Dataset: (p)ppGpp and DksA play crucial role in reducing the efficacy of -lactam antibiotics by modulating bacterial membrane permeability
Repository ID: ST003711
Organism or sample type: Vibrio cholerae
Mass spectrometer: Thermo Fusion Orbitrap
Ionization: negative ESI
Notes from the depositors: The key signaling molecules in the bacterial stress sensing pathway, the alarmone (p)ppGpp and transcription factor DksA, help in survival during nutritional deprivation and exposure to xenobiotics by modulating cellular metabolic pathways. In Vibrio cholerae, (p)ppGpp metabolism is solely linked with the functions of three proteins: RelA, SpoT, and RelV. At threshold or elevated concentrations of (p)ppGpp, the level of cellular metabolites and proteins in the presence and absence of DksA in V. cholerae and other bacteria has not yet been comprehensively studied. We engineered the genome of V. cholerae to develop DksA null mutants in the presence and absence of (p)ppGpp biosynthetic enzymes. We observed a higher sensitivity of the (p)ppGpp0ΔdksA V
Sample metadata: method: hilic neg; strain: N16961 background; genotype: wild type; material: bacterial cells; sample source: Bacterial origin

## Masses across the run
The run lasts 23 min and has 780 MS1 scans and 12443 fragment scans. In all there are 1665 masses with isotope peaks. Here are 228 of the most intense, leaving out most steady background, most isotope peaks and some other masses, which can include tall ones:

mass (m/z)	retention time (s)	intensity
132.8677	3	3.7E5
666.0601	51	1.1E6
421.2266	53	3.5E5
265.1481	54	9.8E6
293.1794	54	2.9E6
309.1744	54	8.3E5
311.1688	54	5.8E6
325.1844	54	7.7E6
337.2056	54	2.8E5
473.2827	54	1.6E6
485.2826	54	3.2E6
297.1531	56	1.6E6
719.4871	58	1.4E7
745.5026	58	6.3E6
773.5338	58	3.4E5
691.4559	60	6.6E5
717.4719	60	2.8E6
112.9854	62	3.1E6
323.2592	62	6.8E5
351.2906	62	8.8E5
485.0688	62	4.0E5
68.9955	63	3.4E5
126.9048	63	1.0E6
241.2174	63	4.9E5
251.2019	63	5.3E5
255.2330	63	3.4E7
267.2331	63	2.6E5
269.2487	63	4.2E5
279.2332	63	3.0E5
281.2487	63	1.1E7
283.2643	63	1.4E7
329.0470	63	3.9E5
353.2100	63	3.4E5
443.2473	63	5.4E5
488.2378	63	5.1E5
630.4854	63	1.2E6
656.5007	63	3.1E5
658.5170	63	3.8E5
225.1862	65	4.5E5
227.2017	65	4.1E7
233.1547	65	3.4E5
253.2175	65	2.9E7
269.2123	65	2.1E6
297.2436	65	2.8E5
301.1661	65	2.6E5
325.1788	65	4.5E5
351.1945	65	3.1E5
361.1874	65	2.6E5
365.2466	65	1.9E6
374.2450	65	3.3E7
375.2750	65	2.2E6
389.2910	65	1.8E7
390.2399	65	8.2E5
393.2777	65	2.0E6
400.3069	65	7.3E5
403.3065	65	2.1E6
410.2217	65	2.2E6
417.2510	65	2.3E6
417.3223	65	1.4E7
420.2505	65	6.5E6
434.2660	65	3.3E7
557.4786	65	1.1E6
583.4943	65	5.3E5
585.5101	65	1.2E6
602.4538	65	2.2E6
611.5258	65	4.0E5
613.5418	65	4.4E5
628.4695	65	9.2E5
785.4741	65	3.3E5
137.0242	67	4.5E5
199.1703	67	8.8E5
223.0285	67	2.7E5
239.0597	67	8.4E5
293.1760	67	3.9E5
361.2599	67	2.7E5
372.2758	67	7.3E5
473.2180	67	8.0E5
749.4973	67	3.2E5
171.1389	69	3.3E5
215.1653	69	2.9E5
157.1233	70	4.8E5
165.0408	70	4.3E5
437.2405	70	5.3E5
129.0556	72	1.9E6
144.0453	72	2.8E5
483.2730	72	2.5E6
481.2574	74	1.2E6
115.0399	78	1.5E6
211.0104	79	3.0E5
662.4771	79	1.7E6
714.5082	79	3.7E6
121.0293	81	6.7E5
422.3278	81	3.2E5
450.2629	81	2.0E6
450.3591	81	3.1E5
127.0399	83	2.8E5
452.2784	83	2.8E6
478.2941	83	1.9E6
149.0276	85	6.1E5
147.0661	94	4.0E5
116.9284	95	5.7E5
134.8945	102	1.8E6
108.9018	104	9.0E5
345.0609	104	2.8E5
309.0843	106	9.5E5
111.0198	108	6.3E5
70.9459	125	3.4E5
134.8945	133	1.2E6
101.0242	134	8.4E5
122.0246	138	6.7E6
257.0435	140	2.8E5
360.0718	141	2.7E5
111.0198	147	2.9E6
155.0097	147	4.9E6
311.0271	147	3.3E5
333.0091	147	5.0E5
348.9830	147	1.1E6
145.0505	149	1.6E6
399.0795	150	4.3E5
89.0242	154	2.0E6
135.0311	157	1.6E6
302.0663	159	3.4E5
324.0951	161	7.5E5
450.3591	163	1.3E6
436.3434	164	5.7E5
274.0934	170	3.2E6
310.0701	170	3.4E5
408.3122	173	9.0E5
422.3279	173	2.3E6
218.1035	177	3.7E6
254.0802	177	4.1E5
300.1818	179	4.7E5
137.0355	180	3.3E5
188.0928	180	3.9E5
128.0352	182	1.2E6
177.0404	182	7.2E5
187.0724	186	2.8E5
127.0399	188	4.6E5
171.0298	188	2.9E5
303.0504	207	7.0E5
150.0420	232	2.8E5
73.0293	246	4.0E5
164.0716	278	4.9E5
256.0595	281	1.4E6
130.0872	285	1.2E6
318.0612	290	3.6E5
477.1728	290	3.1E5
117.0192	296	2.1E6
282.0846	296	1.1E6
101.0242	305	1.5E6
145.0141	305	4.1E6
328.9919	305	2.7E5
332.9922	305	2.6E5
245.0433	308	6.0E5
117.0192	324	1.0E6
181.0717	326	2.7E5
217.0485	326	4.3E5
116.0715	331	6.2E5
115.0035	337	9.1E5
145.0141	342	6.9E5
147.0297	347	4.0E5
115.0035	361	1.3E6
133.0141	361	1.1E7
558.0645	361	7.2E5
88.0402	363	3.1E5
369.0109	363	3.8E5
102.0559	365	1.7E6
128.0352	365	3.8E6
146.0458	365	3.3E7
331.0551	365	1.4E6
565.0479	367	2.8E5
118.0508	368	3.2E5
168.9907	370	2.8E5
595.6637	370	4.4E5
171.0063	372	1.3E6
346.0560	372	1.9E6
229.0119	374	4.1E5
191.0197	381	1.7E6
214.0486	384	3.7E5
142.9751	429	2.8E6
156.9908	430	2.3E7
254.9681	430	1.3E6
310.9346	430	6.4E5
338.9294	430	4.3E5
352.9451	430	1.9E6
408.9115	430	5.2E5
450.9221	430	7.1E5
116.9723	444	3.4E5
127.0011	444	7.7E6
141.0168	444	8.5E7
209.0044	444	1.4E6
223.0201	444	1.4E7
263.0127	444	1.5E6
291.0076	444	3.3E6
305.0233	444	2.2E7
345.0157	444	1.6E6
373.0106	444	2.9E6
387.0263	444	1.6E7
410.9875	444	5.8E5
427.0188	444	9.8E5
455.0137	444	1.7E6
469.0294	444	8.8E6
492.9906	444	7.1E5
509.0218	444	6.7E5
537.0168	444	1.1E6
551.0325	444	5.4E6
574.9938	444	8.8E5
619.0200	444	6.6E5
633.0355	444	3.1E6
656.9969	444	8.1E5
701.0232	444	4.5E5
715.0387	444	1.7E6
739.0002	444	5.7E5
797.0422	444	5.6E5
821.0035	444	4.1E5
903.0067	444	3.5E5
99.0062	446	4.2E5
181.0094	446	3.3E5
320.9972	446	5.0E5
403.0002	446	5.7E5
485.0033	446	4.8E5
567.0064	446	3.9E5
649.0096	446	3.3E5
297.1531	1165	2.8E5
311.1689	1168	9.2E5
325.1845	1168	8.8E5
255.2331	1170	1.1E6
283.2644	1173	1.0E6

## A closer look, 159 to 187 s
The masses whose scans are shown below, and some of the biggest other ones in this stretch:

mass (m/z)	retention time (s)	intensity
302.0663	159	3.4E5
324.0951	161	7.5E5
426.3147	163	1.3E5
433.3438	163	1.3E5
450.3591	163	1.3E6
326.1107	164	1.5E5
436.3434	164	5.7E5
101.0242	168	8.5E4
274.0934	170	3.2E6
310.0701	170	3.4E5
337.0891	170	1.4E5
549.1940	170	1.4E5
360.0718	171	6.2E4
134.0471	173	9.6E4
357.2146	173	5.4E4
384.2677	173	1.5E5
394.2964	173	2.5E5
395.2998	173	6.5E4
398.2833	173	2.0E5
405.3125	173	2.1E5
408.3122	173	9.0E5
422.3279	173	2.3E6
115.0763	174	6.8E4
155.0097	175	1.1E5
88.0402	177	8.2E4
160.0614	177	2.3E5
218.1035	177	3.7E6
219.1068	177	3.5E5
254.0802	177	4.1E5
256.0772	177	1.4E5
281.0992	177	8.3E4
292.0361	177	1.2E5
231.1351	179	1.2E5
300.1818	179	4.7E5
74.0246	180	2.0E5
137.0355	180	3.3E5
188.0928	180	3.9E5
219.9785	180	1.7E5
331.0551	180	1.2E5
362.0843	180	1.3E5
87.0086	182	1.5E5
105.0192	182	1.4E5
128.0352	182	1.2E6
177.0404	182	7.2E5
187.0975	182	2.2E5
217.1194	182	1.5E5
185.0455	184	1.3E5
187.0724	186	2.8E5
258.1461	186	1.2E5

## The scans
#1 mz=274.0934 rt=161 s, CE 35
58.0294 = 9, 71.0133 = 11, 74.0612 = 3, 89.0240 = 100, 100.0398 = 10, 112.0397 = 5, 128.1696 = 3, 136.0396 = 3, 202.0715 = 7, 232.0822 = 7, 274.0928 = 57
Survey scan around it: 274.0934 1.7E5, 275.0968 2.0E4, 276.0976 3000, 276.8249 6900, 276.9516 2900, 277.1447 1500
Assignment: Composition C11H16NO7-; not identified further. Estimated probability 1.00.
Assigned peaks:
- 58.0294 C2H4NO-
- 71.0133 C3H3O2-
- 89.0240 C3H5O3-
- 100.0398 C4H6NO2-
- 112.0397 C5H6NO2-
- 202.0715 C8H12NO5- (C3H4O2 lost)
- 232.0822 C9H14NO6- (C2H2O lost)
- 274.0928 precursor

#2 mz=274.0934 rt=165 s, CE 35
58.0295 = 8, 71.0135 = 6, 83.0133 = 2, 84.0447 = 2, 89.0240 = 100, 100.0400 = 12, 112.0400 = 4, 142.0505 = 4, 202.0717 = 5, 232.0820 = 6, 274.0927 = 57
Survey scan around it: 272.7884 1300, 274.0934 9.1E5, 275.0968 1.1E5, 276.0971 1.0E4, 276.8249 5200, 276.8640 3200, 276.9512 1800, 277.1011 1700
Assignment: Composition C11H16NO7-; not identified further. May be an in-source fragment. Estimated probability 1.00.
Assigned peaks:
- 58.0295 C2H4NO-
- 71.0135 C3H3O2-
- 89.0240 C3H5O3-
- 100.0400 C4H6NO2-
- 202.0717 C8H12NO5- (C3H4O2 lost)
- 232.0820 C9H14NO6- (C2H2O lost)
- 274.0927 precursor

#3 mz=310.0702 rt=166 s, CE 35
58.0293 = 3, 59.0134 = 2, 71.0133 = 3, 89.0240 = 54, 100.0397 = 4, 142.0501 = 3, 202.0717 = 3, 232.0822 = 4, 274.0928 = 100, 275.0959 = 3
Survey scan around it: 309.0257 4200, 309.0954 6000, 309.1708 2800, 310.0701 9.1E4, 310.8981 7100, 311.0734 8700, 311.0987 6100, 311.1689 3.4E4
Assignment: Appears at about the same time as scan 1, and the two masses fit one molecule, C11H17NO7, as [M-H]- there and [M+Cl]- here. So this ion is probably C11H17ClNO7-.
Candidates for C11H17NO7 [M+Cl]-, with the chance of each:
- CC(O)=NC1C2OCC(O2)C(O)C1OC(C)C(=O)O 0.48
- CC(=O)NC1C2COC(O2)C(O)C1OC(C)C(=O)O 0.03
- something else 0.49
Assigned peaks:
- 89.0240 C3H5O3-
- 100.0397 C4H6NO2-
- 274.0928 C11H16NO7- (HCl lost)

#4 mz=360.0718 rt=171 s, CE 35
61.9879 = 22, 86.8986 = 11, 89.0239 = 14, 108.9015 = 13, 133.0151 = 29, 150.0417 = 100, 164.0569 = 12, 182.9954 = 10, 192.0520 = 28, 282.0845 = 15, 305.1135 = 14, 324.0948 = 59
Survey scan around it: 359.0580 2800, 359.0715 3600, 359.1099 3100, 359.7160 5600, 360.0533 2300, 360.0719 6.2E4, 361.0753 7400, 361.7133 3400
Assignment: Composition C12H15ClN5O6-; not identified further. Estimated probability 0.99.
Assigned peaks:
- 89.0239 C3H5O3-
- 150.0417 C5H4N5O-
- 164.0569 C6H6N5O-
- 182.9954 C7H4ClN2O2-
- 192.0520 C7H6N5O2-
- 324.0948 C12H14N5O6- (HCl lost)

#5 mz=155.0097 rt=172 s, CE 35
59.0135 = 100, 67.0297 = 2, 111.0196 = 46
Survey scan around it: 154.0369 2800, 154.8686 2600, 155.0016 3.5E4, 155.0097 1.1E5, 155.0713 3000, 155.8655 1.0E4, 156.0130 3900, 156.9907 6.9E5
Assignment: Ion C5H3N2O4-, likely [M-H]- of C5H4N2O4; structure open. Estimated probability 0.97.
Candidates for C5H4N2O4 [M-H]-, with the chance of each:
- Orotic acid, O=C(O)c1cc(O)nc(O)n1 0.15
- something else 0.85
Assigned peaks:
- 59.0135 C2H3O2- (C3N2O2 lost)
- 111.0196 C4H3N2O2- (CO2 lost)

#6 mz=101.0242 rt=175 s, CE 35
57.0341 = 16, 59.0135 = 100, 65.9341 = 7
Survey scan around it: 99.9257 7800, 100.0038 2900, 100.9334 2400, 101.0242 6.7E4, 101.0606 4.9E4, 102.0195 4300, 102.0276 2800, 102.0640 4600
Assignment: Composition C4H5O3-; not identified further. Estimated probability 0.92.
Assigned peaks:
- 57.0341 C3H5O- (CO2 lost)
- 59.0135 C2H3O2- (C2H2O lost)

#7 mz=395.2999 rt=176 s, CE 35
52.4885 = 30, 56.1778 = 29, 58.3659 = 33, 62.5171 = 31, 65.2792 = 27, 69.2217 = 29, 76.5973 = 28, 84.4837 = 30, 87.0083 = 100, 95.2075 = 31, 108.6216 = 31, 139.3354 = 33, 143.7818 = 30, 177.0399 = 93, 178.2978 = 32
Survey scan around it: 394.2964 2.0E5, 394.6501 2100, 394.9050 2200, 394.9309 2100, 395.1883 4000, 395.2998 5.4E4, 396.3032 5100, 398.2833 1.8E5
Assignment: Composition C23H40NO4-; not identified further. What was isolated is the M+1 isotope of that ion.

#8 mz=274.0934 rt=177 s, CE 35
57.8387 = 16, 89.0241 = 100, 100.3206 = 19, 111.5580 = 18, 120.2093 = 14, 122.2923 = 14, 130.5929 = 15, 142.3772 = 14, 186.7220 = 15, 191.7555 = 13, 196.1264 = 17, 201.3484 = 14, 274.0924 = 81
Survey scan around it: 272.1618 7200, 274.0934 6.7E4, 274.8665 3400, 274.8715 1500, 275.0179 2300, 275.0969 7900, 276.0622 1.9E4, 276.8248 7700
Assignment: Appears at about the same time as scan 3, and together they fit one molecule, C11H17NO7, as [M+Cl]- there and [M-H]- here. That would make the ion C11H16NO7-.

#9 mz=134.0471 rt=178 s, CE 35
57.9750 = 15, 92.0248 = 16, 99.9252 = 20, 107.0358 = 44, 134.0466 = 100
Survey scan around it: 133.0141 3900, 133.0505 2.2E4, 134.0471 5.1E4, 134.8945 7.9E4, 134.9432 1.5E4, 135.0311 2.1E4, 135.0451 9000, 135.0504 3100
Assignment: Composition C5H4N5-; not identified further. Estimated probability 1.00.
Assigned peaks:
- 92.0248 C4H2N3- (CH2N2 lost)
- 107.0358 C4H3N4- (HCN lost)
- 134.0466 precursor

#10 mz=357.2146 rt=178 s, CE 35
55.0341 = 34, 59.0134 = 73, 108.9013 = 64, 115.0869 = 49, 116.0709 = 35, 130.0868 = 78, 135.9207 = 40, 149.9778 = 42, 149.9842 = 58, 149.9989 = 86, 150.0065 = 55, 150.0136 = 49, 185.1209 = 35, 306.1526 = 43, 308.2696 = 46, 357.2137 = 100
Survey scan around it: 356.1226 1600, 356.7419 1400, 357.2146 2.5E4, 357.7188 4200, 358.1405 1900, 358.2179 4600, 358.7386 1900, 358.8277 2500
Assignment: Composition C16H29N4O5-; not identified further. This scan alone may not settle the call.

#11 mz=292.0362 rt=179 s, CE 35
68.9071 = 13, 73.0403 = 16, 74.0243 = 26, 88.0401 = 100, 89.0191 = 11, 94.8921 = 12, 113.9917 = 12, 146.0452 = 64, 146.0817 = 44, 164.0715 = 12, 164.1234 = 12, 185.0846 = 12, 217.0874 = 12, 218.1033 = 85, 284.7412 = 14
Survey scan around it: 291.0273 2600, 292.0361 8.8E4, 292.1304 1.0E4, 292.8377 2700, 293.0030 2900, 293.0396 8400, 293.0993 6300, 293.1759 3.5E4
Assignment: Ion formula probably C7H16ClNO7P-. Another ion of the same compound would help confirm this. Estimated probability 0.64.
Assigned peaks:
- 74.0243 C2H4NO2-
- 88.0401 C3H6NO2-
- 146.0452 C5H8NO4-
- 146.0817 C6H12NO3-

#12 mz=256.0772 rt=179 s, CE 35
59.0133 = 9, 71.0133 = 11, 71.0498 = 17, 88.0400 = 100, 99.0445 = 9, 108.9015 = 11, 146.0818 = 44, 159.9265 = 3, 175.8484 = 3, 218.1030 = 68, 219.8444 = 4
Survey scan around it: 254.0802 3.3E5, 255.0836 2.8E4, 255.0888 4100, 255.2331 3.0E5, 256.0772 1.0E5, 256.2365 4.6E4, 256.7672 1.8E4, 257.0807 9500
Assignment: Likely pantothenic acid, CC(C)(CO)C(O)C(=O)NCCC(=O)O (C9H17NO5, [M+Cl]-). What was isolated is the M+2 isotope of that ion. Estimated probability 0.90.

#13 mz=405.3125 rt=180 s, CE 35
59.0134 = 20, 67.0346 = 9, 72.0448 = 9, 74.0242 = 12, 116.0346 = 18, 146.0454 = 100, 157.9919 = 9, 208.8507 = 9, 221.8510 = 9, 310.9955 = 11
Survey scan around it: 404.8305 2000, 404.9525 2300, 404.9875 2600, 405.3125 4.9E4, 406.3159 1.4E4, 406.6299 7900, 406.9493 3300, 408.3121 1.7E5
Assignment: Formula: undetermined. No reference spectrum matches.

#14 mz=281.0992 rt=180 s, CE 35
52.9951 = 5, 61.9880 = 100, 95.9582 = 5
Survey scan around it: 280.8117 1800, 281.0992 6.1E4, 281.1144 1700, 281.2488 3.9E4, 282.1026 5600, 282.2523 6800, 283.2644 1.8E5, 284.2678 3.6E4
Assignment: Ion formula probably C9H17N2O8-. Estimated probability 0.72.

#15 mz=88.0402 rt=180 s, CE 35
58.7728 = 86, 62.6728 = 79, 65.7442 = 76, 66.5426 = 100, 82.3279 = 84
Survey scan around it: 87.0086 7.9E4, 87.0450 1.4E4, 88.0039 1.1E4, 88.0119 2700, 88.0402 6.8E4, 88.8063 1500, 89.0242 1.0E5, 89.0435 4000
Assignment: Elutes with scan 11, which has this ion among its fragments, so it may be a piece formed before the scan. Without that clue: Composition C3H6NO2-; not identified further. May be an in-source fragment. Some main peaks are unassigned, so the spectrum may be mixed.

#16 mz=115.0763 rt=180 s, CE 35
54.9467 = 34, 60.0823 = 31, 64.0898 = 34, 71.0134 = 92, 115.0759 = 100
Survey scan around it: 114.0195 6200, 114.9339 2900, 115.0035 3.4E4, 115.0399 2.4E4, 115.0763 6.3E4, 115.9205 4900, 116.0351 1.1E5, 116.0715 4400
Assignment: Composition C6H11O2-; not identified further. This scan alone may not settle the call.

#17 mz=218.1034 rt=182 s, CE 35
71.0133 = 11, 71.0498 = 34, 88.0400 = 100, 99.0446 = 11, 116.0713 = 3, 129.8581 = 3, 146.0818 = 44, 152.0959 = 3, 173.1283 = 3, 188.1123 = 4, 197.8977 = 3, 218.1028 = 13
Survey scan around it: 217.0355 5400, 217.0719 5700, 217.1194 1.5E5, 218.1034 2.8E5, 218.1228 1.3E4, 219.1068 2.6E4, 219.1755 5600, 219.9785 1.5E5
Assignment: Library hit: pantothenic acid; C9H17NO5; [M-H]-; CC(C)(CO)C(O)C(=O)NCCC(=O)O.
Assigned peaks:
- 71.0133 C3H3O2-
- 71.0498 C4H7O- (*C(C)(C)CO)
- 88.0400 C3H6NO2-
- 99.0446 C5H7O2-
- 116.0713 C5H10NO2-
- 146.0818 C6H12NO3- (*NC(=O)C(O)C(C)(C)CO)
- 218.1028 precursor

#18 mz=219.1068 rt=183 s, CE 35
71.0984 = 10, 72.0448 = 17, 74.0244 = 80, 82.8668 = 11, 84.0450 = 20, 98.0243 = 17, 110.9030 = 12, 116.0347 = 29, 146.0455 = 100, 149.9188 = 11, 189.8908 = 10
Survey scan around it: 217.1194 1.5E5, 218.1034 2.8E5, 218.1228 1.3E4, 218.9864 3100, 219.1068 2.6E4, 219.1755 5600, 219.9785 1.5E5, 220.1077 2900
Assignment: [M-H]- of C9H17NO5: pantothenic acid, CC(C)(CO)C(O)C(=O)NCCC(=O)O. What was isolated is the M+1 isotope of that ion. Estimated probability 0.90.

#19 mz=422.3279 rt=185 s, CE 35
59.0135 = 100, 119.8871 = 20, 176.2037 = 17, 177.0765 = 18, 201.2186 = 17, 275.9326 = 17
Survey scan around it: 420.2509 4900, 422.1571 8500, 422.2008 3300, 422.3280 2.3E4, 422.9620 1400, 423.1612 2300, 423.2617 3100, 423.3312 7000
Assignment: Ion formula probably C25H44NO4-. This scan alone may not settle the call. Estimated probability 0.84.
Assigned peaks:
- 59.0135 C2H3O2-

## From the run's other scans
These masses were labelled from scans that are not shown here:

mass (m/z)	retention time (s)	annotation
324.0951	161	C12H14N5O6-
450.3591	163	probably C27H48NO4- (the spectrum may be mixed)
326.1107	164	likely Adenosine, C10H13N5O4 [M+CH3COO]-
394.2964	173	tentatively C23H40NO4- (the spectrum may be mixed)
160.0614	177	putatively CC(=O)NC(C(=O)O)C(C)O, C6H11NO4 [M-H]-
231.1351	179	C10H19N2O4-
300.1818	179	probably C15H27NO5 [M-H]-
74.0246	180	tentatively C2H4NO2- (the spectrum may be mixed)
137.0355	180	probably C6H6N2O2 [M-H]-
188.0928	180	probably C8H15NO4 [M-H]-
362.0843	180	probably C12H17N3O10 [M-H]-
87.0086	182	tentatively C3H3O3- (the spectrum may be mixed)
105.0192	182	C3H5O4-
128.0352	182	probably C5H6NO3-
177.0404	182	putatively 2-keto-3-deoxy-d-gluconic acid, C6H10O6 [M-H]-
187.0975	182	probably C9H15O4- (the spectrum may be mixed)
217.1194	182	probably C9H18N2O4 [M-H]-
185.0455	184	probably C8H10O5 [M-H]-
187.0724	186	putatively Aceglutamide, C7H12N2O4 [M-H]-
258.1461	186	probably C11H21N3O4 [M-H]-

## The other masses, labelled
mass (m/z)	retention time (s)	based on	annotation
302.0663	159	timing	probably [M+Cl]- of the molecule that gives 326.1107 (likely Adenosine)
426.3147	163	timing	probably [M+Cl]- of the molecule that gives 450.3591 (C25H45NO2)
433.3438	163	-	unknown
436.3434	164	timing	probably [M+HCOO]- of the molecule that gives 450.3591 (C25H45NO2)
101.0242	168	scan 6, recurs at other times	C4H5O3- (perhaps background, or a peak's tail)
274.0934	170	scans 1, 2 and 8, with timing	probably [M-H]- of the molecule that gives 310.0701 (C11H17NO7)
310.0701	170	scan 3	probably C11H17NO7 [M+Cl]-
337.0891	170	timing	probably [M+NO3]- of the molecule that gives 310.0701 (C11H17NO7)
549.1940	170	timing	probably [2M-H]- of the molecule that gives 310.0701 (C11H17NO7)
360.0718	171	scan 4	C12H15ClN5O6-
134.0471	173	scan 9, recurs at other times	C5H4N5- (perhaps background, or a peak's tail)
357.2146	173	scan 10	probably C16H29N4O5-
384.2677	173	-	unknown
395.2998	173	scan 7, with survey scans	probably an isotope peak of 394.2964
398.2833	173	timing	probably [M+Cl]- of the molecule that gives 422.3279 (tentatively C23H41NO2)
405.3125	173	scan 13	unknown
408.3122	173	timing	probably [M+HCOO]- of the molecule that gives 422.3279 (tentatively C23H41NO2)
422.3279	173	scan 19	tentatively C25H44NO4-, which with 408.3122 and 398.2833 fits [M+CH3COO]- of C23H41NO2
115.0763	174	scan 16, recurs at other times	probably C6H11O2- (perhaps background, or a peak's tail)
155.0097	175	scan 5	probably C5H4N2O4 [M-H]-
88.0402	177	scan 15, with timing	C3H6NO2-, probably an in-source fragment of the molecule that gives 218.1035 (putatively pantothenic acid)
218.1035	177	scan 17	putatively pantothenic acid, C9H17NO5 [M-H]-
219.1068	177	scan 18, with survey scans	probably an isotope peak of 218.1035
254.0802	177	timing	probably [M+Cl]- of the molecule that gives 218.1035 (putatively pantothenic acid)
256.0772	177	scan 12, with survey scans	probably an isotope peak of 254.0802
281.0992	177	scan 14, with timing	probably [M+NO3]- of the molecule that gives 218.1035 (putatively pantothenic acid)
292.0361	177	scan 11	tentatively C7H16ClNO7P-
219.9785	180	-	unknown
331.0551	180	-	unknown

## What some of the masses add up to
- At 163 s, 3 masses probably come from one molecule, C25H45NO2: 450.3591 [M+CH3COO]-, 436.3434 [M+HCOO]- and 426.3147 [M+Cl]-.
- At 164 s, 2 masses probably come from one molecule, likely Adenosine (C10H13N5O4): 326.1107 [M+CH3COO]- and 302.0663 [M+Cl]-.
- At 170 s, 4 masses probably come from one molecule, C11H17NO7: 310.0701 [M+Cl]-, 274.0934 [M-H]-, 337.0891 [M+NO3]- and 549.1940 [2M-H]-.
- At 173 s, 3 masses probably come from one molecule, C23H41NO2: 422.3279 [M+CH3COO]-, 408.3122 [M+HCOO]- and 398.2833 [M+Cl]-.
- At 177 s, 4 masses probably come from one molecule, putatively pantothenic acid (C9H17NO5): 218.1035 [M-H]-, 254.0802 [M+Cl]-, 281.0992 [M+NO3]- and 88.0402 fragment.